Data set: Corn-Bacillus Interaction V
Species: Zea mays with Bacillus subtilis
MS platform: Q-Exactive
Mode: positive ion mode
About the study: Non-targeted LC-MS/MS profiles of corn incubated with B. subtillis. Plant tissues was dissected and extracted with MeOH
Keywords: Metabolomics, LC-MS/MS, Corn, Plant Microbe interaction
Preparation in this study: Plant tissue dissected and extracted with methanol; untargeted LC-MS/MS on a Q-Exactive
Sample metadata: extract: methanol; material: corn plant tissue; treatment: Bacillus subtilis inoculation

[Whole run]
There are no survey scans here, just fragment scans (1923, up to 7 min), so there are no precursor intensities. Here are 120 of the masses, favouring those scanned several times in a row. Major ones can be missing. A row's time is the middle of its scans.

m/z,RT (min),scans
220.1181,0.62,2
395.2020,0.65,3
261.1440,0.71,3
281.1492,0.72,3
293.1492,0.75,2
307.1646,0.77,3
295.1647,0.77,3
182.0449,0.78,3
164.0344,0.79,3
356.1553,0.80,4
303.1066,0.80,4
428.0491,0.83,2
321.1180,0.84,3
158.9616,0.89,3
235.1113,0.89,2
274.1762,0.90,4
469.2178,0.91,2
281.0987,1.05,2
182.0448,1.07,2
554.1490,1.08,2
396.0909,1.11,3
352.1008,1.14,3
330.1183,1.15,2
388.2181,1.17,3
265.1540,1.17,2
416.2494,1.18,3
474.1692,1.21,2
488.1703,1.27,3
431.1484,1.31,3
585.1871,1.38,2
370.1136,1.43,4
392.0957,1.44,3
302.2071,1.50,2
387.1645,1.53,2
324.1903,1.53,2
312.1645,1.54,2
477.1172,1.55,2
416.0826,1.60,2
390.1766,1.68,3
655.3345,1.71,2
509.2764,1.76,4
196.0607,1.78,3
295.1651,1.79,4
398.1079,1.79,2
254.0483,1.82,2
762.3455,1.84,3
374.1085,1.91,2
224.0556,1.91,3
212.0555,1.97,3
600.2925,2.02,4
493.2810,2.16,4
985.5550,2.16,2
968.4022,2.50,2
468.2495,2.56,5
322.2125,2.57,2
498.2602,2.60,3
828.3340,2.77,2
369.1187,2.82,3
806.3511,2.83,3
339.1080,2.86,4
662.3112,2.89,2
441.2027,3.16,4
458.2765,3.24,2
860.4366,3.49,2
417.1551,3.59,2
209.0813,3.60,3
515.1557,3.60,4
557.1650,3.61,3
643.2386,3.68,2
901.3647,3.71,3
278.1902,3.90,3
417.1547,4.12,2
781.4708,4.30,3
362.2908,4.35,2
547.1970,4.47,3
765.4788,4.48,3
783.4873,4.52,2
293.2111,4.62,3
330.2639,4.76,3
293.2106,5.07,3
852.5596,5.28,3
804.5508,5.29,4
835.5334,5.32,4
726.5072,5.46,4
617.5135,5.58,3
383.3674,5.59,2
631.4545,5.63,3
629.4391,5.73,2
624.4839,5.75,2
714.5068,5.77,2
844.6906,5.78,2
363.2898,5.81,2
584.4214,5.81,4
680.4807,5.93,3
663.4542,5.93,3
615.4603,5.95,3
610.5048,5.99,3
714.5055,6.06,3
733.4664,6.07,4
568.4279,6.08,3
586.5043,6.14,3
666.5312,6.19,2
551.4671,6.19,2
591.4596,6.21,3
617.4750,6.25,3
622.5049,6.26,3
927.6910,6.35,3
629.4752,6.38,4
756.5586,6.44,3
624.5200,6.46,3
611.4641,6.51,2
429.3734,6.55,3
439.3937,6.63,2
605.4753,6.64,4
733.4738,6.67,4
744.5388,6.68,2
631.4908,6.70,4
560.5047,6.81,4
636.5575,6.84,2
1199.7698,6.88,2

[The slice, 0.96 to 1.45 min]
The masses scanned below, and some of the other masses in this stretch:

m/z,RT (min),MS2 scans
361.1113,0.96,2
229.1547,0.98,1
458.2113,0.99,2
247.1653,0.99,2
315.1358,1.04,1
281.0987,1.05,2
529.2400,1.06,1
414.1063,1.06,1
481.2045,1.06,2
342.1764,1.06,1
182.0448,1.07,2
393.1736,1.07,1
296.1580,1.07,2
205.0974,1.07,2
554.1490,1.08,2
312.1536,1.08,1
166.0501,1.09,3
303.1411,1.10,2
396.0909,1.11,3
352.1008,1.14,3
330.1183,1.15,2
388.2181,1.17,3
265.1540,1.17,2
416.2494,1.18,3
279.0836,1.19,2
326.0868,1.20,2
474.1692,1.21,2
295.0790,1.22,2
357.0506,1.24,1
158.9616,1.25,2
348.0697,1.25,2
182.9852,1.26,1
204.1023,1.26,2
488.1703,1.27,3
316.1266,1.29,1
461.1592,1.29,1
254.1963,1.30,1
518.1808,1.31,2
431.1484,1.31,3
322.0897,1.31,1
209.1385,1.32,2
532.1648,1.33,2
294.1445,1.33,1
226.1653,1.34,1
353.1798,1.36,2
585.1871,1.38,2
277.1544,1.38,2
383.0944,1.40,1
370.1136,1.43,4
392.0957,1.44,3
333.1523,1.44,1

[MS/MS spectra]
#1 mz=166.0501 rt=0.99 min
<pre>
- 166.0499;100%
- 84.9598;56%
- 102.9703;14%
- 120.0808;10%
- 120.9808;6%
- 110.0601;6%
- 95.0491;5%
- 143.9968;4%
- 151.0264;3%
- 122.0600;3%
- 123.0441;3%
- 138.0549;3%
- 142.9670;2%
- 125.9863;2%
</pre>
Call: Reads as calcium adduct ion (CaC2H12N3O3+). Estimated probability 0.59.

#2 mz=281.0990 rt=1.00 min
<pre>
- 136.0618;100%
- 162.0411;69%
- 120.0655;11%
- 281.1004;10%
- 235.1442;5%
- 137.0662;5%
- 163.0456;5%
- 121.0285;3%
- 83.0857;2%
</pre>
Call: Tentatively 3-hydroxy-2-(7H-purin-6-ylcarbamoylamino)butanoic acid, CC(O)C(NC(=O)Nc1ncnc2nc[nH]c12)C(=O)O (C10H12N6O4, [M+H]+). Estimated probability 0.66.
Possible structures for C10H12N6O4 [M+H]+ (probability):
0.66 3-hydroxy-2-(7H-purin-6-ylcarbamoylamino)butanoic acid, CC(O)C(NC(=O)Nc1ncnc2nc[nH]c12)C(=O)O
0.34 other
Assigned peaks:
120.0655 = C4H10NO3+ (C6H3N5O lost)
136.0618 = C5H6N5+ (C5H7NO4 lost)
162.0411 = C6H4N5O+ (C4H9NO3 lost)
281.1004 = C10H13N6O4+ precursor

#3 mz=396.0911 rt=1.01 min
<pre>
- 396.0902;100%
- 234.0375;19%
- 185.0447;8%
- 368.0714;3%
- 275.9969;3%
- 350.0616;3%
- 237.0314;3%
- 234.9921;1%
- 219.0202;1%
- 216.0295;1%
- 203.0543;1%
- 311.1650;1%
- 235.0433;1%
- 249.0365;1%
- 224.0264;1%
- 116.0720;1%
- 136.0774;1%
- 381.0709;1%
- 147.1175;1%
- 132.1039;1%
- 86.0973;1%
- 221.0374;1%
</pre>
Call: Ion formula probably C15H19NNaO10+. Estimated probability 0.73.
Possible structures for C15H19NO10 [M+Na]+ (probability):
0.19 DIMBOA + O-Hex, COc1ccc2c(c1)OC(OC1OC(CO)C(O)C(O)C1O)C(=O)N2O
0.04 COC(=O)CC(C=CC(=O)O)=C(C#N)OC1OC(CO)C(O)C(O)C1O
0.77 other
Assigned peaks:
147.1175 = C11H15+
185.0447 = C8H9O5+
203.0543 = C8H11O6+ (C7H8NNaO4 lost)
216.0295 = C11H6NO4+
234.0375 = C9H9NNaO5+ (C6H10O5 lost)
249.0365 = C10H10NaO6+ (C5H9NO4 lost)
275.9969 = C6H7NNaO10+ (C9H12 lost)
350.0616 = C14H15NaO9+•
368.0714 = C14H17NaO10+•
396.0902 = C15H19NNaO10+ precursor

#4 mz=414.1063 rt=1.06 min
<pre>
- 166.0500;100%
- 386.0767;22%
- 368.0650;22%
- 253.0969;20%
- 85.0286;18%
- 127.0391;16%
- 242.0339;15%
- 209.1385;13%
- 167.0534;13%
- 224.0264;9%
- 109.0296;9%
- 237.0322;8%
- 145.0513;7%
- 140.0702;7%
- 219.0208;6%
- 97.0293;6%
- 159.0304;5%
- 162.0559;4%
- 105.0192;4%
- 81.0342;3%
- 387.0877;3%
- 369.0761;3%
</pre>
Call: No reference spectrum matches. Formula: undetermined. Neutral losses: C2H4 to 386.0767, C2H6O to 368.0650. Fragments with one fitting formula: 97.0293 C5H5O2+, 85.0286 C4H5O2+.

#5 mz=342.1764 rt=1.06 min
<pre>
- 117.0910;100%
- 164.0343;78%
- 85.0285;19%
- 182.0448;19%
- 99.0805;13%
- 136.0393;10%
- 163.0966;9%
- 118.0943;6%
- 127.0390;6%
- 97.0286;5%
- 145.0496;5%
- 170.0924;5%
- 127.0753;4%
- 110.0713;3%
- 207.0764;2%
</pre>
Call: Ion formula C13H28NO9+; adduct and structure open. Estimated probability 0.97. Class: Fatty Acyls.
Assigned peaks:
85.0285 = C4H5O2+
97.0286 = C5H5O2+
99.0805 = C6H11O+
117.0910 = C6H13O2+
127.0390 = C6H7O3+
145.0496 = C6H9O4+
163.0966 = C7H15O4+ (C6H13NO5 lost)
164.0343 = C8H6NO3+
182.0448 = C8H8NO4+

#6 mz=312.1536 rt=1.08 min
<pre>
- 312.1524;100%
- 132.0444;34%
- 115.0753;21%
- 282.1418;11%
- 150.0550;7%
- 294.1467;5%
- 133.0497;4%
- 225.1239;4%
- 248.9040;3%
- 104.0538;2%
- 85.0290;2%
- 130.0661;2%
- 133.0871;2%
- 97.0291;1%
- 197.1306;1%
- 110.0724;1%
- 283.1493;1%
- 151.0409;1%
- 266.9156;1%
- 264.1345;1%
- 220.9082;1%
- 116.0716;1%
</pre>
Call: Ion C12H23N3NaO5+, likely [M+Na]+ of C12H23N3O5; structure open. Estimated probability 0.82.
Assigned peaks:
85.0290 = C4H5O2+
97.0291 = C5H5O2+
115.0753 = C6H11O2+ (C6H12N3NaO3 lost)
130.0661 = C9H8N+
132.0444 = C8H6NO+
150.0550 = C8H8NO2+
225.1239 = C11H17N2O3+
282.1418 = C11H21N3NaO4+ (CH2O lost)
312.1524 = C12H23N3NaO5+ precursor

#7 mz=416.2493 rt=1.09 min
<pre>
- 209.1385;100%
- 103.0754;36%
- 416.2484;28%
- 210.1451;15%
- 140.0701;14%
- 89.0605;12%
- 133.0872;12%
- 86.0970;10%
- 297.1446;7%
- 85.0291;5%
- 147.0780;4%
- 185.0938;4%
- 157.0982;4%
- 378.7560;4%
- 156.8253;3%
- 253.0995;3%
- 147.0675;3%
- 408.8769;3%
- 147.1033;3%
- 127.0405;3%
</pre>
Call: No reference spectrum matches. Formula: undetermined. Fragments with one fitting formula: 89.0605 C4H9O2+, 86.0970 C5H12N+, 85.0291 C4H5O2+.

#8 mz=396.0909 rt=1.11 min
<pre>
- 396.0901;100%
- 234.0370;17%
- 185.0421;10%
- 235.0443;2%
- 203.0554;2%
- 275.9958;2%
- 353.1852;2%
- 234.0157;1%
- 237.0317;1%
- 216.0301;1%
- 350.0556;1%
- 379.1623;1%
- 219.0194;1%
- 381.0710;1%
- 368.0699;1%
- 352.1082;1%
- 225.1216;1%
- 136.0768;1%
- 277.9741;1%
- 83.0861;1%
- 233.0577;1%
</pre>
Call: Ion formula probably C15H19NNaO10+. Estimated probability 0.78.
Possible structures for C15H19NO10 [M+Na]+ (probability):
0.28 DIMBOA + O-Hex, COc1ccc2c(c1)OC(OC1OC(CO)C(O)C(O)C1O)C(=O)N2O
0.72 other
Assigned peaks:
185.0421 = C6H10NaO5+
203.0554 = C8H11O6+ (C7H8NNaO4 lost)
216.0301 = C11H6NO4+
234.0370 = C9H9NNaO5+ (C6H10O5 lost)
235.0443 = C8H11O8+ (C7H8NNaO2 lost)
275.9958 = C6H7NNaO10+ (C9H12 lost)
396.0901 = C15H19NNaO10+ precursor

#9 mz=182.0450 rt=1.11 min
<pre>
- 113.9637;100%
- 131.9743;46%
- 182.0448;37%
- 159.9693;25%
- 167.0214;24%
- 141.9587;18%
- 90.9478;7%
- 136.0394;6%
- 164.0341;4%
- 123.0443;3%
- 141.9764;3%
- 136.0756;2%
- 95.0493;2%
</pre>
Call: Ion formula probably C8H8NO4+. May be an in-source fragment. Much of the strong signal is not assigned to this ion.

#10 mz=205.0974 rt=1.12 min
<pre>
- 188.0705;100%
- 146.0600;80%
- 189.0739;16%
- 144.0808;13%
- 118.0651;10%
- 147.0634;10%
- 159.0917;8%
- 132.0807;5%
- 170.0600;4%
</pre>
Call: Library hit: Tryptophan; C11H12N2O2; [M+H]+; NC(Cc1c[nH]c2ccccc12)C(=O)O. The spectrum does not separate it from O=C(O)CNCc1c[nH]c2ccccc12. Class: Organoheterocyclic compounds > Indoles and derivatives.
Assigned peaks:
118.0651 = C8H8N+ (C3H5NO2 lost)
132.0807 = C9H10N+ (C2H3NO2 lost)
144.0808 = C10H10N+ (CH3NO2 lost)
146.0600 = C9H8NO+ (C2H5NO lost)
159.0917 = C10H11N2+ (CH2O2 lost)
170.0600 = C11H8NO+ (H2O + NH3 lost)
188.0705 = C11H10NO2+ (NH3 lost)

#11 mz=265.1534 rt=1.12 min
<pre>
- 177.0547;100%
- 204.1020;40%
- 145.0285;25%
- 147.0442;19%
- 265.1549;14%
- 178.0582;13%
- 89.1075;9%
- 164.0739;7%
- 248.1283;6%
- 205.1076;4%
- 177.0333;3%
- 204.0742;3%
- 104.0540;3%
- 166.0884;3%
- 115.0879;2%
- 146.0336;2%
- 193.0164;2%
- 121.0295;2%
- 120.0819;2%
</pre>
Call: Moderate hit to Feruloylputrescine, COc1cc(C=CC(=O)NCCCCN)ccc1O; C14H20N2O3 as [M+H]+. The formula is firmer than the structure. Compound class: Cinnamic acids and derivatives.
Assigned peaks:
89.1075 = C4H13N2+ (C10H8O3 lost)
145.0285 = C9H5O2+
147.0442 = C9H7O2+ (C5H14N2O lost)
177.0547 = C10H9O3+ (C4H12N2 lost)
248.1283 = C14H18NO3+ (NH3 lost)
265.1549 = C14H21N2O3+ precursor

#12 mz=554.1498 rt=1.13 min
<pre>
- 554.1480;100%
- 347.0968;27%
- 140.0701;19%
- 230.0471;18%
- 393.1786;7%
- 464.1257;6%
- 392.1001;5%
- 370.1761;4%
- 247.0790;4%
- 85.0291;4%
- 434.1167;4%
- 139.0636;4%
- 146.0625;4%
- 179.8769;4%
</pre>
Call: Ion C22H29NNaO14+, likely [M+Na]+ of C22H29NO14; structure open. This ion alone may not settle the call. Estimated probability 0.75.
Assigned peaks:
85.0291 = C4H5O2+
139.0636 = C7H9NO2+•
140.0701 = C7H10NO2+
247.0790 = C8H16NaO7+
392.1001 = C18H18NO9+
434.1167 = C19H23NaO10+•
554.1480 = C22H29NNaO14+ precursor

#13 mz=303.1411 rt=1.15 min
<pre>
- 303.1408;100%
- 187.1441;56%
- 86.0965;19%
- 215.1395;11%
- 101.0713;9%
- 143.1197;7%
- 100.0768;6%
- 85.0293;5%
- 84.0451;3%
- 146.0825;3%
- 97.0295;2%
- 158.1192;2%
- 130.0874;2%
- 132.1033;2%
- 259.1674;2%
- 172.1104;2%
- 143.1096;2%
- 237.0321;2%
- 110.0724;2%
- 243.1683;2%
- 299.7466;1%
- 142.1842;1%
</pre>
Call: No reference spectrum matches. Formula: undetermined. Fragments with one fitting formula: 101.0713 C4H9N2O+, 86.0965 C5H12N+, 85.0293 C4H5O2+, 84.0451 C4H6NO+.

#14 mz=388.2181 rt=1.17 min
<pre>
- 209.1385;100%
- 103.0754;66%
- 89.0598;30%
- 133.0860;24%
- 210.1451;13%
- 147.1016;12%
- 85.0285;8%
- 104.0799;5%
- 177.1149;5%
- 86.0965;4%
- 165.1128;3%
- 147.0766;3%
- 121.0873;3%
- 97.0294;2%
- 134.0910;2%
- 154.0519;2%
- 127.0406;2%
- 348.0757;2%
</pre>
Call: Ion C15H34NO10+, likely [M+NH4]+ of C15H30O10; structure open. Estimated probability 0.99. Class: Organooxygen compounds.
Possible structures for C15H30O10 [M+NH4]+ (probability):
0.22 COCCOCCOCCOCCOC1OC(CO)C(O)C(O)C1O (in silico)
0.78 other
Assigned peaks:
85.0285 = C4H5O2+
89.0598 = C4H9O2+
103.0754 = C5H11O2+
133.0860 = C6H13O3+
147.1016 = C7H15O3+
209.1385 = C9H21O5+ (C6H13NO5 lost)

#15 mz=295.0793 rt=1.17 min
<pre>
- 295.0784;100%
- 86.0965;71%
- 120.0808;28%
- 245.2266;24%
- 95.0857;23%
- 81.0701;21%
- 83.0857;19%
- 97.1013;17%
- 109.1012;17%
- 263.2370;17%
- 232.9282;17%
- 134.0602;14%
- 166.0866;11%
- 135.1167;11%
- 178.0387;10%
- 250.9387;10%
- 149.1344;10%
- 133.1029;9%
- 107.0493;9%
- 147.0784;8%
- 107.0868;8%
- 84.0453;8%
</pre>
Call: Likely inorganic or metal-containing ion. A better scan would help confirm this. Estimated probability 0.78.

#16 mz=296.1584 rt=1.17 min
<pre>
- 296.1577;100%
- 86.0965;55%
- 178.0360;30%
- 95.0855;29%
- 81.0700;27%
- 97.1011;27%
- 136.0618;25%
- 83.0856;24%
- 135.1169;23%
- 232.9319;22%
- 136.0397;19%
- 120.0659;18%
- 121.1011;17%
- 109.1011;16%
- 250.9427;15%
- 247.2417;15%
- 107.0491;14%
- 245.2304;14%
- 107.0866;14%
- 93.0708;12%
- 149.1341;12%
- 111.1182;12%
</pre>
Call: Ion formula probably C12H23N3NaO4+. This ion alone may not settle the call. Estimated probability 0.72.
Assigned peaks:
81.0700 = C6H9+
83.0856 = C6H11+
86.0965 = C5H12N+
93.0708 = C7H9+
95.0855 = C7H11+
97.1011 = C7H13+ (C5H10N3NaO4 lost)
107.0491 = C7H7O+
109.1011 = C8H13+ (C4H10N3NaO4 lost)
120.0659 = C4H10NO3+ (C8H13N2NaO lost)
121.1011 = C9H13+ (C3H10N3NaO4 lost)
135.1169 = C10H15+ (C2H8N3NaO4 lost)
136.0397 = C7H6NO2+
296.1577 = C12H23N3NaO4+ precursor

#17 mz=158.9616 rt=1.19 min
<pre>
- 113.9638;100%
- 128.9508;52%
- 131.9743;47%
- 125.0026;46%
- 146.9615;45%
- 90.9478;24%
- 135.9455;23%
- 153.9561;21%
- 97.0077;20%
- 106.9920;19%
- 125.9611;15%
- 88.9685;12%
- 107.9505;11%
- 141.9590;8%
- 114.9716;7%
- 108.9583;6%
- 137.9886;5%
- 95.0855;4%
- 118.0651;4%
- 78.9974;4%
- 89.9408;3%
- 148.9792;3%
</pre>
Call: Likely salt cluster ion. Estimated probability 0.80.

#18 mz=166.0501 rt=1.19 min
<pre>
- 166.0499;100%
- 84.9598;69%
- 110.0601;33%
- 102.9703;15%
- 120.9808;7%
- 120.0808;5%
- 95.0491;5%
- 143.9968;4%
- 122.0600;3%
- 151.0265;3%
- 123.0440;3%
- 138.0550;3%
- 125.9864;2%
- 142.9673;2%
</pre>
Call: Reads as calcium adduct ion (CaC2H12N3O3+). Estimated probability 0.59.

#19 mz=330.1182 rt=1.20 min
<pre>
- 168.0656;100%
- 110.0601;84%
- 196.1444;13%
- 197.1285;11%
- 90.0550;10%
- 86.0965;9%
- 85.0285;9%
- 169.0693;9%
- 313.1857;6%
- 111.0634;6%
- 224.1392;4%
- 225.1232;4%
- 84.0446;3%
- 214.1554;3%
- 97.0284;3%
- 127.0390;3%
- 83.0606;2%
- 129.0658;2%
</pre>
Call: Ion C14H20NO8+, likely [M+H]+ of C14H19NO8; structure open. Estimated probability 0.97. Class: Organooxygen compounds.
Possible structures for C14H19NO8 [M+H]+ (probability):
0.17 O=C(CO)Nc1ccccc1OC1OC(CO)C(O)C(O)C1O (in silico)
0.03 O=C(CO)Nc1ccc(OC2OC(CO)C(O)C(O)C2O)cc1 (in silico)
0.80 other
Assigned peaks:
85.0285 = C4H5O2+
86.0965 = C5H12N+
90.0550 = C3H8NO2+
110.0601 = C6H8NO+
168.0656 = C8H10NO3+ (C6H10O5 lost)

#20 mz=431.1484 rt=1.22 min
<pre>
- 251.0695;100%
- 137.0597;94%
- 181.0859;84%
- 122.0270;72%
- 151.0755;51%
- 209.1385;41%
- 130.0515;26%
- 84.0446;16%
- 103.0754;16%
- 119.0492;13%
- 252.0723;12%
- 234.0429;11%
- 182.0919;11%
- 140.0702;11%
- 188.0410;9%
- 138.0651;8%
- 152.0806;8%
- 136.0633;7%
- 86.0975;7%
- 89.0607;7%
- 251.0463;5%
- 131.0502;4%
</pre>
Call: Ion C18H27N2O8S+, likely [M+H]+ of C18H26N2O8S; structure open. Estimated probability 0.99. Class: Carboxylic acids and derivatives.
Possible structures for C18H26N2O8S [M+H]+ (probability):
0.11 COc1cc(C(CCO)SCC(NC(=O)CCC(N)C(=O)O)C(=O)O)ccc1O (in silico)
0.89 other
Assigned peaks:
84.0446 = C4H6NO+
86.0975 = C5H12N+
89.0607 = C4H9O2+
103.0754 = C5H11O2+
119.0492 = C8H7O+
122.0270 = C3H8NO2S+
137.0597 = C8H9O2+
140.0702 = C7H10NO2+
151.0755 = C9H11O2+
181.0859 = C10H13O3+
188.0410 = C3H10NO8+
209.1385 = C9H21O5+
234.0429 = C8H12NO5S+ (C10H15NO3 lost)

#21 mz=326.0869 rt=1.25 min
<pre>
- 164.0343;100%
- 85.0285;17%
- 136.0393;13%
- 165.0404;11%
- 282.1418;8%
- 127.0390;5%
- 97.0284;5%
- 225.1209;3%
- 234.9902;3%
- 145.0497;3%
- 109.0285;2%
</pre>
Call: Ion formula C14H16NO8+; adduct and structure open. Estimated probability 1.00.
Assigned peaks:
85.0285 = C4H5O2+
97.0284 = C5H5O2+
127.0390 = C6H7O3+ (C8H9NO5 lost)
136.0393 = C7H6NO2+ (C7H10O6 lost)
164.0343 = C8H6NO3+ (C6H10O5 lost)

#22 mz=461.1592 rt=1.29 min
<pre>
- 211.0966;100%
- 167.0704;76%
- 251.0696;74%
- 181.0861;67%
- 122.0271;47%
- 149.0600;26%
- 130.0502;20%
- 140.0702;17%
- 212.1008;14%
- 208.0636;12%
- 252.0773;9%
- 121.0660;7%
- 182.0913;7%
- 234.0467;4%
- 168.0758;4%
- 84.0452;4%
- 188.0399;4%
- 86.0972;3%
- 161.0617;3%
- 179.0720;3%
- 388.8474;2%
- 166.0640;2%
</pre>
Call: Ion formula C19H29N2O9S+; adduct and structure open. Estimated probability 0.99. Class: Carboxylic acids and derivatives.
Assigned peaks:
122.0271 = C3H8NO2S+
130.0502 = C5H8NO3+
140.0702 = C7H10NO2+
149.0600 = C9H9O2+
167.0704 = C9H11O3+
181.0861 = C10H13O3+
208.0636 = C7H14NO4S+
211.0966 = C11H15O4+

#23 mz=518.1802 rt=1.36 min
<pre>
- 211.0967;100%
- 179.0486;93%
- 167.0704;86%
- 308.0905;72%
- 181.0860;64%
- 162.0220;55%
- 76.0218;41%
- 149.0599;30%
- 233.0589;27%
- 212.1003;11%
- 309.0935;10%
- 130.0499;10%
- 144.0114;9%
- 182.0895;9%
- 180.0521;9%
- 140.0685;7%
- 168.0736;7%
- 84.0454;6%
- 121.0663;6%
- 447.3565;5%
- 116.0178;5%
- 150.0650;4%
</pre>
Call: Ion C21H32N3O10S+, likely [M+H]+ of C21H31N3O10S; structure open. Estimated probability 0.88.
Possible structures for C21H31N3O10S [M+H]+ (probability):
0.22 COc1cc(C(CCO)SCC(NC(=O)CCC(N)C(=O)O)C(=O)NCC(=O)O)cc(OC)c1O (in silico)
0.78 other
Assigned peaks:
76.0218 = C2H6NS+
84.0454 = C4H6NO+
130.0499 = C5H8NO3+
144.0114 = C5H6NO2S+
149.0599 = C9H9O2+
162.0220 = C5H8NO3S+
167.0704 = C9H11O3+
181.0860 = C10H13O3+
211.0967 = C11H15O4+

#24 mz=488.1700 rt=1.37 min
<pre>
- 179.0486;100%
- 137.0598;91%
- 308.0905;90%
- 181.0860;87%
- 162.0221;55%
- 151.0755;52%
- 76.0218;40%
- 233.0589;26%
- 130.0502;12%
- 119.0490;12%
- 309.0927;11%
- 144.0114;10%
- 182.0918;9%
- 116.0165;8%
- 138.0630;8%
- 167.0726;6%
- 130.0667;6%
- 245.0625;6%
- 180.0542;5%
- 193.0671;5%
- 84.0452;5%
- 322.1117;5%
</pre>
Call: Ion C20H30N3O9S+, likely [M+H]+ of C20H29N3O9S; structure open. Estimated probability 0.99. Class: Carboxylic acids and derivatives.
Possible structures for C20H29N3O9S [M+H]+ (probability):
0.18 COc1cc(C(CCO)SCC(NC(=O)CCC(N)C(=O)O)C(=O)NCC(=O)O)ccc1O (in silico)
0.06 COc1cc(CC(CO)SCC(NC(=O)CCC(N)C(=O)O)C(=O)NCC(=O)O)ccc1O
0.76 other
Assigned peaks:
76.0218 = C2H6NS+
84.0452 = C4H6NO+
116.0165 = C4H6NOS+
119.0490 = C8H7O+
130.0502 = C5H8NO3+
137.0598 = C8H9O2+
144.0114 = C5H6NO2S+
151.0755 = C9H11O2+
162.0221 = C5H8NO3S+
181.0860 = C10H13O3+

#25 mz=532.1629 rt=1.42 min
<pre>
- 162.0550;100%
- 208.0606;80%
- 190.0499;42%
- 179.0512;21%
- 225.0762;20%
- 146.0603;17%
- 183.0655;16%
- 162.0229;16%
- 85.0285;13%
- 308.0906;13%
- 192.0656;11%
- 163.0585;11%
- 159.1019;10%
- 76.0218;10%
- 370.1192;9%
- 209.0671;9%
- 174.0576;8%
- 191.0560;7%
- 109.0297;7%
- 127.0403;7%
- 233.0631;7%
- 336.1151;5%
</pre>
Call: Ion C22H30NO14+, likely [M+H]+ of C22H29NO14; structure open. Estimated probability 0.78.
Assigned peaks:
85.0285 = C4H5O2+
146.0603 = C9H8NO+
159.1019 = C8H15O3+
162.0550 = C9H8NO2+
183.0655 = C9H11O4+
190.0499 = C10H8NO3+
192.0656 = C10H10NO3+
208.0606 = C10H10NO4+
225.0762 = C11H13O5+
308.0906 = C15H16O7+•
336.1151 = C9H22NO12+ (C13H8O2 lost)

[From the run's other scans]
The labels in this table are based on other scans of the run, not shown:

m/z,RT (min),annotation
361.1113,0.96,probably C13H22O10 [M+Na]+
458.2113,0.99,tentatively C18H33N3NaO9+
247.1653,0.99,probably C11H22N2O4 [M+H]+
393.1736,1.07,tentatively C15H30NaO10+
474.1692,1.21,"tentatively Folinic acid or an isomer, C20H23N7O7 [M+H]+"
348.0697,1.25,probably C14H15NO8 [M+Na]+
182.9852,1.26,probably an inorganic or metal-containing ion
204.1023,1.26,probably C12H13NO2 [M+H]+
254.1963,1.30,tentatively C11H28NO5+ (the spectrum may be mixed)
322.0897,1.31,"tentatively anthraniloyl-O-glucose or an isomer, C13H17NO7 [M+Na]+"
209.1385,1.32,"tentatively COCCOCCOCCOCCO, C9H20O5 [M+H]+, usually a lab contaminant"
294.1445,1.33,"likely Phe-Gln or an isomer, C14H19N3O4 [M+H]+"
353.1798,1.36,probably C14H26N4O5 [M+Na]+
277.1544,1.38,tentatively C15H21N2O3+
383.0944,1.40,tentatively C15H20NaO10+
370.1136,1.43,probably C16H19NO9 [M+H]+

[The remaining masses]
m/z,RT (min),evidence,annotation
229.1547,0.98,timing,probably [M+H-H2O]+ of the molecule that gives 247.1653 (C11H22N2O4)
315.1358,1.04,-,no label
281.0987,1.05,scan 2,"tentatively 3-hydroxy-2-(7H-purin-6-ylcarbamoylamino)butanoic acid, C10H12N6O4 [M+H]+"
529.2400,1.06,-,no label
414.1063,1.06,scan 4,no label
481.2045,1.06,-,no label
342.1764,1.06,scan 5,C13H28NO9+
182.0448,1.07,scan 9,tentatively C8H8NO4+ (the spectrum may be mixed)
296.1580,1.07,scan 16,tentatively C12H23N3NaO4+
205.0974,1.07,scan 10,"putatively Tryptophan or an isomer, C11H12N2O2 [M+H]+"
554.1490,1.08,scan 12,probably C22H29NO14 [M+Na]+
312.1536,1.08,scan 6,probably C12H23N3O5 [M+Na]+
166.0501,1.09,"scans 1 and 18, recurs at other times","probably a calcium adduct ion (perhaps background, or a peak's tail)"
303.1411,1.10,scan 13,no label
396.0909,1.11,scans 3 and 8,tentatively C15H19NNaO10+
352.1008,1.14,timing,probably [M+Na]+ of the molecule that gives 330.1183 (C14H19NO8)
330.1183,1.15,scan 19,probably C14H19NO8 [M+H]+
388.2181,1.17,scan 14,probably C15H30O10 [M+NH4]+
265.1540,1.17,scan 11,"tentatively Feruloylputrescine or an isomer, C14H20N2O3 [M+H]+"
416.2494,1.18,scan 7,no label
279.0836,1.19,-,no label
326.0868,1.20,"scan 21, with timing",probably [M+H]+ of the molecule that gives 348.0697 (C14H15NO8)
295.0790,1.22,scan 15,probably an inorganic or metal-containing ion
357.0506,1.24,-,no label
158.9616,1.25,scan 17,probably a salt cluster ion
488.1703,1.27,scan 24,probably C20H29N3O9S [M+H]+
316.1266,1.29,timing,probably [M+Na]+ of the molecule that gives 294.1445 (likely Phe-Gln or an isomer)
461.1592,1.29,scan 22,C19H29N2O9S+
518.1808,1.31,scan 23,probably C21H31N3O10S [M+H]+
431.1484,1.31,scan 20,probably C18H26N2O8S [M+H]+
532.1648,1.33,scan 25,probably C22H29NO14 [M+H]+
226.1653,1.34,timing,"probably [M+NH4]+ of the molecule that gives 209.1385 (tentatively COCCOCCOCCOCCO), usually a lab contaminant"
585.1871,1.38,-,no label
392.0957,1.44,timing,probably [M+Na]+ of the molecule that gives 370.1136 (C16H19NO9)
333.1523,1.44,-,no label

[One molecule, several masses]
- At 0.99 min, 2 masses probably come from one molecule, C11H22N2O4: 247.1653 [M+H]+ and 229.1547 [M+H-H2O]+.
- At 1.15 min, 2 masses probably come from one molecule, C14H19NO8: 330.1183 [M+H]+ and 352.1008 [M+Na]+.
- At 1.25 min, 2 masses probably come from one molecule, C14H15NO8: 348.0697 [M+Na]+ and 326.0868 [M+H]+.
- At 1.32 min, 2 masses probably come from one molecule, tentatively COCCOCCOCCOCCO (C9H20O5), usually a lab contaminant: 209.1385 [M+H]+ and 226.1653 [M+NH4]+.
- At 1.33 min, 2 masses probably come from one molecule, likely Phe-Gln or an isomer (C14H19N3O4): 294.1445 [M+H]+ and 316.1266 [M+Na]+.
- At 1.43 min, 2 masses probably come from one molecule, C16H19NO9: 370.1136 [M+H]+ and 392.0957 [M+Na]+.